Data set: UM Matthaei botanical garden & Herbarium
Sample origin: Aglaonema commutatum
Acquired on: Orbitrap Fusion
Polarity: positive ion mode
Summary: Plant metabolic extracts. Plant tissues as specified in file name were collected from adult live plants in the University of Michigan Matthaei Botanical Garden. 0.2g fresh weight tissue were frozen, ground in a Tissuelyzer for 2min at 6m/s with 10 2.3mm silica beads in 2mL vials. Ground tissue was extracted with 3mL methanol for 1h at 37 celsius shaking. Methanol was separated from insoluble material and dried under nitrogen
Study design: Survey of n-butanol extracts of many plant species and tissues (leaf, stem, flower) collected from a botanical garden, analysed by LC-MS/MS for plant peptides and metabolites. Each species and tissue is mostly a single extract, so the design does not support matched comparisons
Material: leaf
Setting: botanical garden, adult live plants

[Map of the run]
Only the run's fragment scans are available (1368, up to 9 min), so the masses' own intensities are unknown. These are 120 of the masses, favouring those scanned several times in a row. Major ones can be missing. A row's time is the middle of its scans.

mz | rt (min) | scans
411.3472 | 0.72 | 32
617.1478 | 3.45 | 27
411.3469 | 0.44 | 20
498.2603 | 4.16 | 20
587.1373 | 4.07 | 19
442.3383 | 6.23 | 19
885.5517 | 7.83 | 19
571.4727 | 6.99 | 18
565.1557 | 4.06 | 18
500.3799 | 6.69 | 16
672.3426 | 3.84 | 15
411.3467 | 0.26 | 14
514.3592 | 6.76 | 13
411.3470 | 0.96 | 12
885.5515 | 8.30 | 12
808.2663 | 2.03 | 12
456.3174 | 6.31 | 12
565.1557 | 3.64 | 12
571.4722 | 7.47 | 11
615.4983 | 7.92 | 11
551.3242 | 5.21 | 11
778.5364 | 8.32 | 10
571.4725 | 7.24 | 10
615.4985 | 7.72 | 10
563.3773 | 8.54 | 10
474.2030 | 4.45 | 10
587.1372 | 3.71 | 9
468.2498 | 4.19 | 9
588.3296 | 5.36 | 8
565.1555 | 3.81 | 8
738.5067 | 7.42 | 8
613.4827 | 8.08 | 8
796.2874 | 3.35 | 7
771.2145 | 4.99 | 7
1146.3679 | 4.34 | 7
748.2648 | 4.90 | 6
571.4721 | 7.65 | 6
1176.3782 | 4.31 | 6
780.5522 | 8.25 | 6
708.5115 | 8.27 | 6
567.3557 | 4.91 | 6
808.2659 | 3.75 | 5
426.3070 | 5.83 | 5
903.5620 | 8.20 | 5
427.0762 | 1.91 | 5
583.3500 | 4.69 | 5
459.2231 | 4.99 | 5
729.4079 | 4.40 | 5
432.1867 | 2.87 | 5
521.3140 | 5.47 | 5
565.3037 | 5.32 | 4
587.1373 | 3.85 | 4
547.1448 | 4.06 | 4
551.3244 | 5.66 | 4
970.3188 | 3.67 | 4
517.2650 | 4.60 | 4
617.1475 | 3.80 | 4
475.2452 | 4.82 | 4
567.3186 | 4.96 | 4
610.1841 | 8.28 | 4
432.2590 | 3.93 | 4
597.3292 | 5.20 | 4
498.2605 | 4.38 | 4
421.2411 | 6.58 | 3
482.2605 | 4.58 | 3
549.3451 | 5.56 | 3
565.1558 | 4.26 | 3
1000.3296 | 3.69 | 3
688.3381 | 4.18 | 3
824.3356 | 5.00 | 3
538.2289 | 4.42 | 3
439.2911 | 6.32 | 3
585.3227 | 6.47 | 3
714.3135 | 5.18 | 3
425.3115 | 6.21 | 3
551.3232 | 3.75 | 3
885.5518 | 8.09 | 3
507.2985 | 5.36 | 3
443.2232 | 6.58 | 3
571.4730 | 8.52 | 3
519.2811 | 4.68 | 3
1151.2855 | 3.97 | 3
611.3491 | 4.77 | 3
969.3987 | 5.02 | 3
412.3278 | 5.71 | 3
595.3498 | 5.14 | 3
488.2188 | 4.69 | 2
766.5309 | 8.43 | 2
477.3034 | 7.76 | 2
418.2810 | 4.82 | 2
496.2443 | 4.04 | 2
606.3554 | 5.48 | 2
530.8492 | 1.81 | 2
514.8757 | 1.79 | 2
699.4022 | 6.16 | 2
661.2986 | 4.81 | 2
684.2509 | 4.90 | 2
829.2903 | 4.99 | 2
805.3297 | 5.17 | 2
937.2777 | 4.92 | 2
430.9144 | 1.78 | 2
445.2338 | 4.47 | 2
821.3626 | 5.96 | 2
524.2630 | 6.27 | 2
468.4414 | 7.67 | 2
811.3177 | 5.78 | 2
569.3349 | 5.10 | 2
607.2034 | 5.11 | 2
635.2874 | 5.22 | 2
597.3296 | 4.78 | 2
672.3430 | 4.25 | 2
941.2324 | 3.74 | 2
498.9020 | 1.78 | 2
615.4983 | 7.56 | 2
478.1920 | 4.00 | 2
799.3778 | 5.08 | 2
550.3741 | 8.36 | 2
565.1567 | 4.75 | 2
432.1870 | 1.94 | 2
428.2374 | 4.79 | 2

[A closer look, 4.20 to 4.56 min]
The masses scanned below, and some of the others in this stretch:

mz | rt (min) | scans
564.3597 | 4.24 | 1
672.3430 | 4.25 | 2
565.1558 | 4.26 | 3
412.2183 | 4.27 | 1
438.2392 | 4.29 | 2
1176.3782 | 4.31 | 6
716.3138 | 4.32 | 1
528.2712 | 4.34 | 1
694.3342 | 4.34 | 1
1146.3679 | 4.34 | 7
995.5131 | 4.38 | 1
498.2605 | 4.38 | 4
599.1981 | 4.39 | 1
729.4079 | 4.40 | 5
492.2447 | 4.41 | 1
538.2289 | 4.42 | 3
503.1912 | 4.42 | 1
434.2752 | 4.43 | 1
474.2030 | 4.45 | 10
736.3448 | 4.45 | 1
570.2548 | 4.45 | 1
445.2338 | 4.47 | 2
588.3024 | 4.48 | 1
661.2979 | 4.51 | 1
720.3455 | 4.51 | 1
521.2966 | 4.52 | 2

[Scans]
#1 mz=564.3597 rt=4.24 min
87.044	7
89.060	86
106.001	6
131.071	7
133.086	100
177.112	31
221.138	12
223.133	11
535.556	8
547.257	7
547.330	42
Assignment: C24H50O13, [M+NH4]+: dodecaethylene glycol or an isomer (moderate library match). C(COCCOCCOCCO)OCCOCCOCCOCCOCCOCCOCCOCCO.
Peak assignments:
  m/z 87.044 C4H7O2+
  m/z 89.060 C4H9O2+
  m/z 133.086 C6H13O3+
  m/z 177.112 C8H17O4+
  m/z 221.138 C10H21O5+
  m/z 547.330 C24H51O13+

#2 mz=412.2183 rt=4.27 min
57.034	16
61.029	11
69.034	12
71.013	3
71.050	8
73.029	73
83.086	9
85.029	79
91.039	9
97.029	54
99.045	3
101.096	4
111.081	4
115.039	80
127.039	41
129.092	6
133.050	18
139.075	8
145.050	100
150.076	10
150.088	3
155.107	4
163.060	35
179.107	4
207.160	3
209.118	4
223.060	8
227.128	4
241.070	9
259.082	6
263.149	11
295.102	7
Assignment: Putatively 3-Hexenylvicianoside (C17H30O10, [M+NH4]+): CCC=CCCOC1OC(COC2OCC(O)C(O)C2O)C(O)C(O)C1O Stereochemistry is not determined.
Peak assignments:
  m/z 57.034 C3H5O+
  m/z 61.029 C2H5O2+
  m/z 69.034 C4H5O+
  m/z 71.050 C4H7O+
  m/z 73.029 C3H5O2+
  m/z 83.086 C6H11+
  m/z 85.029 C4H5O2+
  m/z 91.039 C3H7O3+
  m/z 97.029 C5H5O2+
  m/z 99.045 C5H7O2+
  m/z 101.096 C6H13O+
  m/z 111.081 C7H11O+
  m/z 115.039 C5H7O3+
  m/z 127.039 C6H7O3+
  m/z 129.092 C7H13O2+
  m/z 133.050 C5H9O4+
  m/z 139.075 C8H11O2+
  m/z 145.050 C6H9O4+
  m/z 150.076 C5H12NO4+
  m/z 163.060 C6H11O5+
  m/z 179.107 C11H15O2+
  m/z 209.118 C12H17O3+
  m/z 223.060 C11H11O5+
  m/z 263.149 C12H23O6+
  m/z 295.102 C11H19O9+

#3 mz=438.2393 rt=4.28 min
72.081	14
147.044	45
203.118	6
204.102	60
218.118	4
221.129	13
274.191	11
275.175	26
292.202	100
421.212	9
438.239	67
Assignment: Ion formula C25H32N3O4+; adduct and structure open.
Peak assignments:
  m/z 72.081 C4H10N+
  m/z 147.044 C9H7O2+
  m/z 203.118 C12H15N2O+
  m/z 204.102 C12H14NO2+
  m/z 218.118 C13H16NO2+
  m/z 221.129 C12H17N2O2+
  m/z 274.191 C16H24N3O+
  m/z 275.175 C16H23N2O2+
  m/z 292.202 C16H26N3O2+
  m/z 421.212 C25H29N2O4+
  m/z 438.239 C25H32N3O4+ precursor

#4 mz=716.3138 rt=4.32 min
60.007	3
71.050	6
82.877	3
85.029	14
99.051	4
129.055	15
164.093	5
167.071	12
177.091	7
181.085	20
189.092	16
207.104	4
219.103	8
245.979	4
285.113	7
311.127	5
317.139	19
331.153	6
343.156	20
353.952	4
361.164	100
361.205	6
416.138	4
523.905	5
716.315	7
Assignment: Ion formula probably C33H50NO16+.
Peak assignments:
  m/z 71.050 C4H7O+
  m/z 85.029 C4H5O2+
  m/z 129.055 C6H9O3+
  m/z 167.071 C9H11O3+
  m/z 177.091 C11H13O2+
  m/z 181.085 C10H13O3+
  m/z 189.092 C12H13O2+
  m/z 219.103 C13H15O3+
  m/z 285.113 C17H17O4+
  m/z 311.127 C19H19O4+
  m/z 317.139 C18H21O5+
  m/z 331.153 C19H23O5+
  m/z 343.156 C20H23O5+
  m/z 361.164 C20H25O6+
  m/z 716.315 C33H50NO16+ precursor

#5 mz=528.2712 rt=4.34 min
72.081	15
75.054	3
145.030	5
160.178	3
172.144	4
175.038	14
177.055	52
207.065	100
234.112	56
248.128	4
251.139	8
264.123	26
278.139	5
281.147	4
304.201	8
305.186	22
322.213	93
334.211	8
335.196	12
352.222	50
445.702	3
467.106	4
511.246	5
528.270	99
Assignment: Tentatively COc1cc(C=CC(=O)N(CCCCN)CCCNC(=O)C=Cc2cc(OC)c(O)c(OC)c2)ccc1O or a related isomer (C28H37N3O7, [M+H]+).
Candidates for C28H37N3O7 [M+H]+, with the chance of each:
  0.24 COc1cc(C=CC(=O)N(CCCCN)CCCNC(=O)C=Cc2cc(OC)c(O)c(OC)c2)ccc1O
  0.14 COc1cc(C=CC(=O)NCCCCNCCCNC(=O)C=Cc2cc(OC)c(O)c(OC)c2)ccc1O
  0.09 COc1cc(C=CC(=O)NCCCCN(CCCN)C(=O)C=Cc2cc(OC)c(O)c(OC)c2)ccc1O
  0.06 COc1cc(C=CC(=O)NCCCNCCCCNC(=O)C=Cc2cc(OC)c(O)c(OC)c2)ccc1O
  0.06 COc1cc(C=CC(=O)NCCCN(CCCCN)C(=O)C=Cc2cc(OC)c(O)c(OC)c2)ccc1O
  0.41 not listed
Peak assignments:
  m/z 72.081 C4H10N+
  m/z 175.038 C10H7O3+
  m/z 177.055 C10H9O3+
  m/z 207.065 C11H11O4+
  m/z 234.112 C13H16NO3+
  m/z 251.139 C13H19N2O3+
  m/z 264.123 C14H18NO4+
  m/z 278.139 C15H20NO4+
  m/z 304.201 C17H26N3O2+
  m/z 305.186 C17H25N2O3+
  m/z 322.213 C17H28N3O3+
  m/z 334.211 C18H28N3O3+
  m/z 335.196 C18H27N2O4+
  m/z 352.222 C18H30N3O4+
  m/z 511.246 C28H35N2O7+
  m/z 528.270 C28H38N3O7+ precursor

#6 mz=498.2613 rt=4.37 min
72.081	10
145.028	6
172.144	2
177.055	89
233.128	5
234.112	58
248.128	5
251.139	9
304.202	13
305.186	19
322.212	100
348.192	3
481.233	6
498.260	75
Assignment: Formula C27H35N3O6, ion [M+H]+. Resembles Di-feruloyl-spermidine (COc1cc(C=CC(=O)NCCCCNCCCNC(=O)C=Cc2ccc(O)c(OC)c2)ccc1O) but not peak for peak; possibly an isomer.
Peak assignments:
  m/z 145.028 C9H5O2+
  m/z 177.055 C10H9O3+
  m/z 234.112 C13H16NO3+
  m/z 305.186 C17H25N2O3+
  m/z 322.212 C17H28N3O3+
  m/z 498.260 C27H36N3O6+ precursor

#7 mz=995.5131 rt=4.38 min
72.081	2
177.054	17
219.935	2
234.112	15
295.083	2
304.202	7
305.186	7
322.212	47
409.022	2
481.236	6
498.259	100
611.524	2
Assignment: Appears at about the same time as scan 6, and the two masses fit one molecule, C27H35N3O6, as [M+H]+ there and [2M+H]+ here. That would make the ion C54H71N6O12+.
Peak assignments:
  m/z 177.054 C10H9O3+
  m/z 234.112 C13H16NO3+
  m/z 304.202 C17H26N3O2+
  m/z 305.186 C17H25N2O3+
  m/z 322.212 C17H28N3O3+
  m/z 498.259 C27H36N3O6+

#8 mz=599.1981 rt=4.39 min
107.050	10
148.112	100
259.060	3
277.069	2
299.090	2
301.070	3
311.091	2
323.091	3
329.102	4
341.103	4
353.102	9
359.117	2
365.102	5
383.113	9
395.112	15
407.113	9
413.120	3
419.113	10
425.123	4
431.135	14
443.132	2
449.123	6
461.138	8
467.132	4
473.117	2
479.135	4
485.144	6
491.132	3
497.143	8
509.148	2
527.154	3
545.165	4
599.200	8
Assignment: Ion formula C27H35O15+; adduct and structure open. This scan alone may not settle the call. Much of the strong signal is not assigned to this ion.

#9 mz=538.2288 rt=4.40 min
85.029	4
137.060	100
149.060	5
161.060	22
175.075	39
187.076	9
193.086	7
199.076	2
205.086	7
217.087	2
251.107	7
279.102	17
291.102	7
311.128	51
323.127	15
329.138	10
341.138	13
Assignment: Tentatively COc1cc(C2Oc3c(OC)cc(C=CCO)cc3C2COC2OC(CO)C(O)C(O)C2O)ccc1O or a related isomer (C26H32O11, [M+NH4]+).
Peak assignments:
  m/z 85.029 C4H5O2+
  m/z 137.060 C8H9O2+
  m/z 149.060 C9H9O2+
  m/z 161.060 C10H9O2+
  m/z 175.075 C11H11O2+
  m/z 187.076 C12H11O2+
  m/z 193.086 C11H13O3+
  m/z 205.086 C12H13O3+
  m/z 251.107 C17H15O2+
  m/z 279.102 C18H15O3+
  m/z 291.102 C19H15O3+
  m/z 311.128 C19H19O4+
  m/z 329.138 C19H21O5+
  m/z 341.138 C20H21O5+

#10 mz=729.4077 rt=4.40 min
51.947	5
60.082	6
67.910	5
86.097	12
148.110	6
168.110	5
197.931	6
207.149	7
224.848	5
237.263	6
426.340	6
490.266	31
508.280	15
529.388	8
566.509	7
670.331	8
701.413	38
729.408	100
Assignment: Neutral losses: CO to 701.413, C3H9N to 670.331. Low-mass fragments fit 86.097 C5H12N+, 60.082 C3H10N+.

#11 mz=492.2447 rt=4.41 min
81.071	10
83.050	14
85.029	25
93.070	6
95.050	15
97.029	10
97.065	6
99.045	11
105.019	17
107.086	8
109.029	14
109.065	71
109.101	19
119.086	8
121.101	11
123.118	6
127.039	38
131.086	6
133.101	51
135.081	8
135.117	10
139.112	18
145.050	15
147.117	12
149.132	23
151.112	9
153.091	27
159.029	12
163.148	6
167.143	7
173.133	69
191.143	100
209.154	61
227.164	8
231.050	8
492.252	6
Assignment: C22H38NO11+; most likely C22H34O11 as [M+NH4]+. No structure assigned.
Peak assignments:
  m/z 81.071 C6H9+
  m/z 83.050 C5H7O+
  m/z 85.029 C4H5O2+
  m/z 93.070 C7H9+
  m/z 95.050 C6H7O+
  m/z 97.029 C5H5O2+
  m/z 97.065 C6H9O+
  m/z 99.045 C5H7O2+
  m/z 105.019 C3H5O4+
  m/z 107.086 C8H11+
  m/z 109.029 C6H5O2+
  m/z 109.065 C7H9O+
  m/z 109.101 C8H13+
  m/z 119.086 C9H11+
  m/z 121.101 C9H13+
  m/z 123.118 C9H15+
  m/z 127.039 C6H7O3+
  m/z 131.086 C10H11+
  m/z 133.101 C10H13+
  m/z 135.081 C9H11O+
  m/z 135.117 C10H15+
  m/z 139.112 C9H15O+
  m/z 145.050 C6H9O4+
  m/z 147.117 C11H15+
  m/z 149.132 C11H17+
  m/z 151.112 C10H15O+
  m/z 153.091 C9H13O2+
  m/z 159.029 C6H7O5+
  m/z 163.148 C12H19+
  m/z 167.143 C11H19O+
  m/z 173.133 C13H17+
  m/z 191.143 C13H19O+
  m/z 209.154 C13H21O2+
  m/z 227.164 C13H23O3+
  m/z 231.050 C9H11O7+

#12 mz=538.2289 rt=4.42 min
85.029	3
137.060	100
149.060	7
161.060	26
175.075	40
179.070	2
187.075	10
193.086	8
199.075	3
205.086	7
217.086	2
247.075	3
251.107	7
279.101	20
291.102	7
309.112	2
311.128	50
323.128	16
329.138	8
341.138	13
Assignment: Putatively Dehydrodiconiferyl alcohol 4-O-beta-D-glucopyranoside (C26H32O11, [M+NH4]+): COc1cc(C2Oc3c(OC)cc(C=CCO)cc3C2CO)ccc1OC1OC(CO)C(O)C(O)C1O Regioisomers cannot be ruled out by MS2.
Peak assignments:
  m/z 85.029 C4H5O2+
  m/z 137.060 C8H9O2+
  m/z 149.060 C9H9O2+
  m/z 161.060 C10H9O2+
  m/z 175.075 C11H11O2+
  m/z 187.075 C12H11O2+
  m/z 193.086 C11H13O3+
  m/z 199.075 C13H11O2+
  m/z 205.086 C12H13O3+
  m/z 217.086 C13H13O3+
  m/z 247.075 C17H11O2+
  m/z 251.107 C17H15O2+
  m/z 279.101 C18H15O3+
  m/z 291.102 C19H15O3+
  m/z 311.128 C19H19O4+
  m/z 329.138 C19H21O5+
  m/z 341.138 C20H21O5+

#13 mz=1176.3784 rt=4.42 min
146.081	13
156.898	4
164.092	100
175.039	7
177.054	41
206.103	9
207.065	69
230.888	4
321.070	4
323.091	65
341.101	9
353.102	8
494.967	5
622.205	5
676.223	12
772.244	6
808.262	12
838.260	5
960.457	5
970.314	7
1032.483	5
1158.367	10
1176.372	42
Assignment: Neutral losses: H2O to 1158.367. Low-mass fragments fit 146.081 C6H12NO3+.

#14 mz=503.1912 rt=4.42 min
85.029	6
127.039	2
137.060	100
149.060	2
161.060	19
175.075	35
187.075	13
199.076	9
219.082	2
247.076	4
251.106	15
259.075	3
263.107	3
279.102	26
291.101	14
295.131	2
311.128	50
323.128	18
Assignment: Elutes with scan 12, and the two masses fit one molecule, C26H32O11, as [M+NH4]+ there and [M+H-H2O]+ here. So this ion is probably C26H31O10+.
Peak assignments:
  m/z 85.029 C4H5O2+
  m/z 137.060 C8H9O2+
  m/z 161.060 C10H9O2+
  m/z 175.075 C11H11O2+
  m/z 187.075 C12H11O2+
  m/z 199.076 C13H11O2+
  m/z 251.106 C17H15O2+
  m/z 279.102 C18H15O3+
  m/z 291.101 C19H15O3+
  m/z 311.128 C19H19O4+
  m/z 323.128 C20H19O4+

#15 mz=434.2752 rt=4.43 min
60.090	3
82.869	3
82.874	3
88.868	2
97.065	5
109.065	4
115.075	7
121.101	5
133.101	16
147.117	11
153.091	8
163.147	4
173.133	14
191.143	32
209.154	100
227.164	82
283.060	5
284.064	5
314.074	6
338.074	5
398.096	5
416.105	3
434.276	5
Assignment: C21H40NO8+; most likely C21H36O8 as [M+NH4]+. No structure assigned.
Peak assignments:
  m/z 97.065 C6H9O+
  m/z 115.075 C6H11O2+
  m/z 121.101 C9H13+
  m/z 133.101 C10H13+
  m/z 147.117 C11H15+
  m/z 153.091 C9H13O2+
  m/z 173.133 C13H17+
  m/z 191.143 C13H19O+
  m/z 209.154 C13H21O2+
  m/z 227.164 C13H23O3+
  m/z 434.276 C21H40NO8+ precursor

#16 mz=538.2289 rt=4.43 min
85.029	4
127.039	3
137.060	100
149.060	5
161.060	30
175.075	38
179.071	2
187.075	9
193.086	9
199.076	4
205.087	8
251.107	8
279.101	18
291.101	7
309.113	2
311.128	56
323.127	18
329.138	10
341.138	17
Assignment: Tentatively COc1cc(C2Oc3c(OC)cc(C=CCO)cc3C2COC2OC(CO)C(O)C(O)C2O)ccc1O or a related isomer (C26H32O11, [M+NH4]+).
Peak assignments:
  m/z 85.029 C4H5O2+
  m/z 137.060 C8H9O2+
  m/z 149.060 C9H9O2+
  m/z 161.060 C10H9O2+
  m/z 175.075 C11H11O2+
  m/z 187.075 C12H11O2+
  m/z 193.086 C11H13O3+
  m/z 205.087 C12H13O3+
  m/z 251.107 C17H15O2+
  m/z 279.101 C18H15O3+
  m/z 291.101 C19H15O3+
  m/z 311.128 C19H19O4+
  m/z 329.138 C19H21O5+
  m/z 341.138 C20H21O5+

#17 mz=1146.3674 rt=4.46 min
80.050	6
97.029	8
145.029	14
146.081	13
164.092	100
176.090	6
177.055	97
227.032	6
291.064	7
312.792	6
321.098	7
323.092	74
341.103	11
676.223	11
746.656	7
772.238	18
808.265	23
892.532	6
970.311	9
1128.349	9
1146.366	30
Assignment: Low-mass fragments fit 146.081 C6H12NO3+, 97.029 C5H5O2+, 80.050 C5H6N+.

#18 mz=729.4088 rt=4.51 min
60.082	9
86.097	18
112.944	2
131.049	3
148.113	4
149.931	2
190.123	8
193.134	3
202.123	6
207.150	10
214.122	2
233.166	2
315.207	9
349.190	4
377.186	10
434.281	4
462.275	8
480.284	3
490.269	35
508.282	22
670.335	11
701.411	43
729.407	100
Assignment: Neutral losses: CO to 701.411, C3H9N to 670.335. Low-mass fragments fit 148.113 C10H14N+, 86.097 C5H12N+, 60.082 C3H10N+.

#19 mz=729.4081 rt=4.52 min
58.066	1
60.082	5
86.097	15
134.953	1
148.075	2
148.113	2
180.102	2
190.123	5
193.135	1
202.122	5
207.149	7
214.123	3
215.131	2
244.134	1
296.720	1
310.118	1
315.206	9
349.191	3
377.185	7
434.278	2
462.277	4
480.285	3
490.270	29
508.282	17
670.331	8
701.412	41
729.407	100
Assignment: Neutral losses: CO to 701.412. Low-mass fragments fit 148.113 C10H14N+, 86.097 C5H12N+, 60.082 C3H10N+.

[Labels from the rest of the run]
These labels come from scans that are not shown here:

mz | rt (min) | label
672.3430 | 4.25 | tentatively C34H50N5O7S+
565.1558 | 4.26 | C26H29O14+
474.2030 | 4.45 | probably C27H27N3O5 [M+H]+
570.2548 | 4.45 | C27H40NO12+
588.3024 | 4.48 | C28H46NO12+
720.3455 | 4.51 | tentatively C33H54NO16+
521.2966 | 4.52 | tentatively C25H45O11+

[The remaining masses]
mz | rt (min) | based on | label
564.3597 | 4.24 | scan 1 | tentatively dodecaethylene glycol or an isomer, C24H50O13 [M+NH4]+, usually a lab contaminant
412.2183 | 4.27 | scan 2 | putatively 3-Hexenylvicianoside or an isomer, C17H30O10 [M+NH4]+
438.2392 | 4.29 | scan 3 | C25H32N3O4+
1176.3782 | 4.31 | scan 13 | unassigned
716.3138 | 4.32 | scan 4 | tentatively C33H50NO16+
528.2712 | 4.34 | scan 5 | tentatively COc1cc(C=CC(=O)N(CCCCN)CCCNC(=O)C=Cc2cc(OC)c(O)c(OC)c2)ccc1O or an isomer, C28H37N3O7 [M+H]+
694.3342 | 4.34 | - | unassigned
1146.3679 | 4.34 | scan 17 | unassigned
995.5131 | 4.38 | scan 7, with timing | probably [2M+H]+ of the molecule that gives 498.2605 (tentatively Di-feruloyl-spermidine or an isomer)
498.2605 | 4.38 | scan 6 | tentatively Di-feruloyl-spermidine or an isomer, C27H35N3O6 [M+H]+
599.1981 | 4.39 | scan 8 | probably C27H35O15+ (the spectrum may be mixed)
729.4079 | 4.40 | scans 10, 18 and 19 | unassigned
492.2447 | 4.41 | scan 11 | probably C22H34O11 [M+NH4]+
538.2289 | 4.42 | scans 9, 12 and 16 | putatively Dehydrodiconiferyl alcohol 4-O-beta-D-glucopyranoside or an isomer, C26H32O11 [M+NH4]+
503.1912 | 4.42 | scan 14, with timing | probably [M+H-H2O]+ of the molecule that gives 538.2289 (C26H32O11)
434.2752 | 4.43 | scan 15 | probably C21H36O8 [M+NH4]+
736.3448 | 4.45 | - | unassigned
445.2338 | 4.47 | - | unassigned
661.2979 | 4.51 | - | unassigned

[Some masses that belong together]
- At 4.38 min, 2 masses probably come from one molecule, tentatively Di-feruloyl-spermidine or an isomer (C27H35N3O6): 498.2605 [M+H]+ and 995.5131 [2M+H]+.
- At 4.42 min, 2 masses probably come from one molecule, putatively Dehydrodiconiferyl alcohol 4-O-beta-D-glucopyranoside or an isomer (C26H32O11): 538.2289 [M+NH4]+ and 503.1912 [M+H-H2O]+.